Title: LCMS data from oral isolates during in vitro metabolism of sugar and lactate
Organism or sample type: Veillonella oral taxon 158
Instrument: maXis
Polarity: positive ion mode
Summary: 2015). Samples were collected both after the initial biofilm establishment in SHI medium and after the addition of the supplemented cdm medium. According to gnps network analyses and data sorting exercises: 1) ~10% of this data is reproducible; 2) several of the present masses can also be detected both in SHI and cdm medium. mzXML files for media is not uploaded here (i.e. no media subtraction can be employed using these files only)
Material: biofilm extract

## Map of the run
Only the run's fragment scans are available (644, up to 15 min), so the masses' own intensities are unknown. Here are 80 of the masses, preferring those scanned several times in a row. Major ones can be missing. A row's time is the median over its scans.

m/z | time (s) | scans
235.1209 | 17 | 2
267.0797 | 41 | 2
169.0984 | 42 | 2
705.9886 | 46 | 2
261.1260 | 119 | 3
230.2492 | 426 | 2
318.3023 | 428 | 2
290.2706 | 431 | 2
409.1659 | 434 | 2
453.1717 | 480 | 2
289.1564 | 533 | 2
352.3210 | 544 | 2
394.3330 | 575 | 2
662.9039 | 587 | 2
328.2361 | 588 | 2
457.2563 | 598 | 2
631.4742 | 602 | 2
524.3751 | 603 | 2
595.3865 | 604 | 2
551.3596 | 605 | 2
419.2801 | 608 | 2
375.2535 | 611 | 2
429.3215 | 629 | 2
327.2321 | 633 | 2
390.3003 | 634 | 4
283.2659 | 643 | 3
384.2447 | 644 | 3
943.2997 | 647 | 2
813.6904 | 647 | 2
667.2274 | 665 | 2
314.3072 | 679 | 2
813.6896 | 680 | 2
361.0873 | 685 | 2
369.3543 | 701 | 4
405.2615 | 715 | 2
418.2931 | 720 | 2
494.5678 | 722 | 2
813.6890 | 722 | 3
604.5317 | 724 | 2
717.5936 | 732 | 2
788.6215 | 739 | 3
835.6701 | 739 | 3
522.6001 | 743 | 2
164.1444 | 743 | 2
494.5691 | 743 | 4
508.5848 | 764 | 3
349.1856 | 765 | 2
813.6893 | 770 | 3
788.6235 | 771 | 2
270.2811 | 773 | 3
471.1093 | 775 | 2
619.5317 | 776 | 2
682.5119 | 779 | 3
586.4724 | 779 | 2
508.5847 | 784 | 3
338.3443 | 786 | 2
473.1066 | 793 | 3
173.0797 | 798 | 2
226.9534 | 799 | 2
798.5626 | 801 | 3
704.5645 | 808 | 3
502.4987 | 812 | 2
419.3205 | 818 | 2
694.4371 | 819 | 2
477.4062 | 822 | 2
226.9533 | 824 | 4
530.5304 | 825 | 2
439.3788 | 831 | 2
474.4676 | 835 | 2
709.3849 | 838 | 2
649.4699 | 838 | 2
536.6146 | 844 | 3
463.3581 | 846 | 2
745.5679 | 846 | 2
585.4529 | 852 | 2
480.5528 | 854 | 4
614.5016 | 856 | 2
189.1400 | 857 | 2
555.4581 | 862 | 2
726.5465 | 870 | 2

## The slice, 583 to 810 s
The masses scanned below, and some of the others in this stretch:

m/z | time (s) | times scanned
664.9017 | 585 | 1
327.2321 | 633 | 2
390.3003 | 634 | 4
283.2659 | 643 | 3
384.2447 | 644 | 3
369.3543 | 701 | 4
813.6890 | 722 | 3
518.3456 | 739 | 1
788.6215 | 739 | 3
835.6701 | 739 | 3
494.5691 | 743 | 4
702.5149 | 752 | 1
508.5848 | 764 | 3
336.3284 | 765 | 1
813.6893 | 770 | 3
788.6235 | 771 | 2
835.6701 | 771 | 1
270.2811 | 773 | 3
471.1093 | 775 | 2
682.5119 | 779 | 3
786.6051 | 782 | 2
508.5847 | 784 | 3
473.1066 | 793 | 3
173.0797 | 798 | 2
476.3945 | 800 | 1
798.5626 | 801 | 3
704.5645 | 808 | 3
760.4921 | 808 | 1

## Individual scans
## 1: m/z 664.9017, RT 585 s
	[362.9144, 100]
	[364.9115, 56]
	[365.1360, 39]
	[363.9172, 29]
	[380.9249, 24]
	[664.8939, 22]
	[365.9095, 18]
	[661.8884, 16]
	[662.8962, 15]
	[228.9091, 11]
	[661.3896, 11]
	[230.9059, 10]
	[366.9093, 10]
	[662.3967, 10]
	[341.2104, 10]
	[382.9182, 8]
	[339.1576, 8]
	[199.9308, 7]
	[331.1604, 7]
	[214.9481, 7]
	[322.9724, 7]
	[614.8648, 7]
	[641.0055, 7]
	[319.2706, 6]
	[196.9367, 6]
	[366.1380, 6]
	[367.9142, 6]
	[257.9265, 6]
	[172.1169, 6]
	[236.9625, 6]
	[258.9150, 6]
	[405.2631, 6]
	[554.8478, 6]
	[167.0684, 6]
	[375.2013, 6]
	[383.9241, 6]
Likely inorganic or metal-containing ion. Estimated probability 0.80.

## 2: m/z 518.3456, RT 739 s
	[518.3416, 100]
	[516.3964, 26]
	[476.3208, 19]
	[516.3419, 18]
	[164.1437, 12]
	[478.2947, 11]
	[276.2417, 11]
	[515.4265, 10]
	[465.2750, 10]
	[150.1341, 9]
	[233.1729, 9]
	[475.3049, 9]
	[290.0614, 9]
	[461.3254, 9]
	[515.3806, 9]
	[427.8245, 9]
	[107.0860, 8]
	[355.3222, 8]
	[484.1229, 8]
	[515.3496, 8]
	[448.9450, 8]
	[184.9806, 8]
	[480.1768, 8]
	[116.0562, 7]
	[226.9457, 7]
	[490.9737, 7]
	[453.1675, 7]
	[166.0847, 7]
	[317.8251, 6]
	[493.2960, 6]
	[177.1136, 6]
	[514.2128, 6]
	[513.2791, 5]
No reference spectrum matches. No confident formula. By mass alone: 164.1437 C11H18N+, 107.0860 C8H11+.

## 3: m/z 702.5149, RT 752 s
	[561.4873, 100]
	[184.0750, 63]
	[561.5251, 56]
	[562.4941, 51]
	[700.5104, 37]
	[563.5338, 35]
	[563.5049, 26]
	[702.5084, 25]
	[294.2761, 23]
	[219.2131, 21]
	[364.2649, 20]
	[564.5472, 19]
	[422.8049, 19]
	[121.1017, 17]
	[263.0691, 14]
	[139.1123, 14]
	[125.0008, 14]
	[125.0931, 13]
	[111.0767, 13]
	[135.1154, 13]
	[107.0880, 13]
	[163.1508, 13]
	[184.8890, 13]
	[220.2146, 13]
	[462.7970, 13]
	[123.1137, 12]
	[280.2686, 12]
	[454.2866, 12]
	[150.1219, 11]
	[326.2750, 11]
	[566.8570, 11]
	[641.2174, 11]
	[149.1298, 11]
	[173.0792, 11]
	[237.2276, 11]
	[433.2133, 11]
Best ion formula, uncertain: C38H73NO8P+.
Assigned peaks: 121.1017 C9H13+; 125.0008 C2H6O4P+; 135.1154 C10H15+; 139.1123 C9H15O+; 173.0792 C8H13O4+; 294.2761 C19H36NO+; 454.2866 C21H45NO7P+; 561.4873 C36H65O4+; 561.5251 C37H69O3+; 562.4941 C32H69NO4P+; 563.5049 C36H67O4+; 702.5084 C38H73NO8P+ precursor

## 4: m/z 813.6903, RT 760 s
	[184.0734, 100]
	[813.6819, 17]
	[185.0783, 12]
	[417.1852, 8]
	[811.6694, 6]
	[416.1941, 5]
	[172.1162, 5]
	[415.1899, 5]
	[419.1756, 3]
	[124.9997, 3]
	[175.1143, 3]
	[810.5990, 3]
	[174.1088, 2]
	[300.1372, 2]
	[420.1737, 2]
sphingomyelin; SM 42:2;O2; C47H93N2O6P; [M+H]+. Sum composition; the individual chains are not resolved.

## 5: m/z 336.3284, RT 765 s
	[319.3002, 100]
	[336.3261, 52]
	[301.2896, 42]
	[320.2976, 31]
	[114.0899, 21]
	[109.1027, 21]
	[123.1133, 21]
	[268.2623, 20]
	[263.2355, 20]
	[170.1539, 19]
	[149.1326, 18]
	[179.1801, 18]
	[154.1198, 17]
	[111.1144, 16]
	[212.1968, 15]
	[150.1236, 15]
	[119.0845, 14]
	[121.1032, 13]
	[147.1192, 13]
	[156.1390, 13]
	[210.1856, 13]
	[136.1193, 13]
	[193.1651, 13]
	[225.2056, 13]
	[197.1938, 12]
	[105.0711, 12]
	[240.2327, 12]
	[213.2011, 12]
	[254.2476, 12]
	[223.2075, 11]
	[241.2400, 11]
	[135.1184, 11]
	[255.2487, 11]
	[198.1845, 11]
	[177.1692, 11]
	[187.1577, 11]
Best ion formula, uncertain: C22H42NO+. Estimated probability 0.64.
Assigned peaks: 105.0711 C8H9+; 109.1027 C8H13+; 114.0899 C6H12NO+; 119.0845 C9H11+; 135.1184 C10H15+; 149.1326 C11H17+; 156.1390 C9H18NO+; 170.1539 C10H20NO+; 179.1801 C13H23+; 198.1845 C12H24NO+; 210.1856 C13H24NO+; 223.2075 C15H27O+; 240.2327 C15H30NO+ (C7H12 lost); 254.2476 C16H32NO+ (C6H10 lost); 263.2355 C18H31O+ (C4H11N lost); 268.2623 C17H34NO+ (C5H8 lost); 301.2896 C22H37+ (H2O + NH3 lost); 319.3002 C22H39O+ (NH3 lost); 320.2976 C21H38NO+ (CH4 lost); 336.3261 C22H42NO+ precursor

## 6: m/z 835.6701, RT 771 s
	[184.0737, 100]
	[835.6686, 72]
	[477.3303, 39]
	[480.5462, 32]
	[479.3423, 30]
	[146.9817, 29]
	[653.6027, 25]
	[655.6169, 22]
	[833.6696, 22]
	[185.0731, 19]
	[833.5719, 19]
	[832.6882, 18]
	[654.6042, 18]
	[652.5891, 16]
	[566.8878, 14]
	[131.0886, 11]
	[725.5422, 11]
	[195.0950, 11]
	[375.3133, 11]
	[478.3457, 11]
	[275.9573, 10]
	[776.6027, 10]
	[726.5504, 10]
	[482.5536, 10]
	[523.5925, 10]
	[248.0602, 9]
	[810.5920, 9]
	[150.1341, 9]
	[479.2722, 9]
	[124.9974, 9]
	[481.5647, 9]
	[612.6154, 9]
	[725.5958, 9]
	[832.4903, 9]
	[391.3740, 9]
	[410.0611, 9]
Elutes with scan 4, and together they fit one molecule, C47H93N2O6P, as [M+H]+ there and [M+Na]+ here. That would make the ion C47H93N2NaO6P+.
Assigned peaks: 124.9974 C4HN2O3+; 146.9817 C2H5NaO4P+; 480.5462 C33H70N+; 523.5925 C35H75N2+; 835.6686 C47H93N2NaO6P+ precursor

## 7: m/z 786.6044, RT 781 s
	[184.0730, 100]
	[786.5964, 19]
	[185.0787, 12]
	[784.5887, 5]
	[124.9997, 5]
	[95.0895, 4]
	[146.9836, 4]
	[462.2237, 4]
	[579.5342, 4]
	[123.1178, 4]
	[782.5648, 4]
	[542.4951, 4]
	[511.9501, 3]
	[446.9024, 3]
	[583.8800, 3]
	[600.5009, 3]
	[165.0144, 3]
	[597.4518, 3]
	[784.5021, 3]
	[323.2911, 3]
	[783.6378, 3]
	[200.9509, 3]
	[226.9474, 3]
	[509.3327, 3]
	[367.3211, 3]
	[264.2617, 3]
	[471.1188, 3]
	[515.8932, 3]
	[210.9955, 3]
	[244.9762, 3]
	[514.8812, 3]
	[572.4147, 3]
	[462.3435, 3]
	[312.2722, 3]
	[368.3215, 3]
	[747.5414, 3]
Ion formula C44H85NO8P+; adduct and structure open. Estimated probability 0.96. Class: Glycerophospholipids.
Assigned peaks: 124.9997 C2H6O4P+; 146.9836 C4H4O4P+; 184.0730 C5H15NO4P+; 786.5964 C44H85NO8P+ precursor

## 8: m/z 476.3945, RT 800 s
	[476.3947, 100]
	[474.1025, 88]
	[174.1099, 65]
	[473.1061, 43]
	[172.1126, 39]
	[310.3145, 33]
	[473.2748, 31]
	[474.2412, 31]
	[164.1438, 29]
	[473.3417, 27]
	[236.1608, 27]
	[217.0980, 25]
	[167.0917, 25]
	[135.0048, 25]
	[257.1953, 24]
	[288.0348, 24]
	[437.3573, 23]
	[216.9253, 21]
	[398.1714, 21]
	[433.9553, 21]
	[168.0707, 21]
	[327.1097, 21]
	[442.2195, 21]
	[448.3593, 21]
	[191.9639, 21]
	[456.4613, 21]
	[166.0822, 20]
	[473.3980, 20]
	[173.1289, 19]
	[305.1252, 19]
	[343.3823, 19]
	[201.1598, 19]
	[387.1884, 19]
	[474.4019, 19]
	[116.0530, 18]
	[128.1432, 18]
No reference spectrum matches. No confident formula. Losses from the precursor: C2H4 to 448.3593. By mass alone: 164.1438 C11H18N+, 128.1432 C8H18N+.

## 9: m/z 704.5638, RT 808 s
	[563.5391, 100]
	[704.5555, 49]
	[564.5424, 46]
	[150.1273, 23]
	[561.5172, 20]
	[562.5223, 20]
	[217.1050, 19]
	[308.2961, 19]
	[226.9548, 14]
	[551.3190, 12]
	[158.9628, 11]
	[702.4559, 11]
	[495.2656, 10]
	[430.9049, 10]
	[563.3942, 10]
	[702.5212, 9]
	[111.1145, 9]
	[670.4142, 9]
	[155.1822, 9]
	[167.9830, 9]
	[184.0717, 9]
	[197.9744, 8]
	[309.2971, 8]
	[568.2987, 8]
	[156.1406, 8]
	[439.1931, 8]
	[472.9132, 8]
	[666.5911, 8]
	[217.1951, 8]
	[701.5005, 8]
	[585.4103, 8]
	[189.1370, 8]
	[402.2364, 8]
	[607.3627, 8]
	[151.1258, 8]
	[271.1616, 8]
Ion formula C39H79NO7P+; adduct and structure open. Estimated probability 0.92. Class: Glycerophospholipids.
Assigned peaks: 150.1273 C10H16N+; 184.0717 C5H15NO4P+; 217.1951 C16H25+; 308.2961 C20H38NO+; 563.5391 C37H71O3+; 704.5555 C39H79NO7P+ precursor

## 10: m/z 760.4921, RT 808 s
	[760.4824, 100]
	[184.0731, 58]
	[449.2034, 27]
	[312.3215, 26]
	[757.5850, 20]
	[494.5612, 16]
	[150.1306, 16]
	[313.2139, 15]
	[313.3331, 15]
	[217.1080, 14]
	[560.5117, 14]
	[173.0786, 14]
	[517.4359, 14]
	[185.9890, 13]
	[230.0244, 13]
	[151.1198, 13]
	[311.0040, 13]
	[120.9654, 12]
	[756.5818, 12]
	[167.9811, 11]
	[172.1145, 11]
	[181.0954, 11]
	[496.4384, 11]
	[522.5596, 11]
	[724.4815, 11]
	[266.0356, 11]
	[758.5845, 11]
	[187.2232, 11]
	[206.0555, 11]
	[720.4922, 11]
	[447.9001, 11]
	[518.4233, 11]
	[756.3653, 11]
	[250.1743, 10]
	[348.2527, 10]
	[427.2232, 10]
The ion is best explained as C43H71NO8P+.
Assigned peaks: 173.0786 C8H13O4+; 184.0731 C5H15NO4P+; 206.0555 C7H13NO4P+; 217.1080 C10H17O5+; 348.2527 C21H34NO3+; 427.2232 C22H36O6P+; 496.4384 C30H58NO4+; 560.5117 C40H66N+; 760.4824 C43H71NO8P+ precursor

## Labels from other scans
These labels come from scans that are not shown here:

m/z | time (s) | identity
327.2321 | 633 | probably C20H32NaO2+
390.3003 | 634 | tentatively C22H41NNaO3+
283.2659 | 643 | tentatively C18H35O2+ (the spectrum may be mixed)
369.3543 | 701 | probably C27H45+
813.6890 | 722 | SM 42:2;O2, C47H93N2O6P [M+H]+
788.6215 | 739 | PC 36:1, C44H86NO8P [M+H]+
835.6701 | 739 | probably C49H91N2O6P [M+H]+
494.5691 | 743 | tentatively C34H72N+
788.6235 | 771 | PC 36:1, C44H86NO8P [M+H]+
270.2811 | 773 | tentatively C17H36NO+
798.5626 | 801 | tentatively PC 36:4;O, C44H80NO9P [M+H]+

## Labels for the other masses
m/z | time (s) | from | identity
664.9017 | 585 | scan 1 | probably an inorganic or metal-containing ion
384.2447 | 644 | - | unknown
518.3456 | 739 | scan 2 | unknown
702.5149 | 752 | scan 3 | tentatively C38H73NO8P+
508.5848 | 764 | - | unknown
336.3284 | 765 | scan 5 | tentatively C22H42NO+
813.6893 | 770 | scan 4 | SM 42:2;O2, C47H93N2O6P [M+H]+
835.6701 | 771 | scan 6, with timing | probably [M+Na]+ of the molecule that gives 813.6893 (SM 42:2;O2)
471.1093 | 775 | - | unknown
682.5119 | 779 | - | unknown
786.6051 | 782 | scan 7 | C44H85NO8P+
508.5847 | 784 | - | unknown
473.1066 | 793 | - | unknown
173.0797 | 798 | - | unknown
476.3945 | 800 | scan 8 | unknown
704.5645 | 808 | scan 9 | C39H79NO7P+
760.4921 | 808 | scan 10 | C43H71NO8P+

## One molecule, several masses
- At 770 s, 2 masses probably come from one molecule, SM 42:2;O2 (C47H93N2O6P): 813.6893 [M+H]+ and 835.6701 [M+Na]+.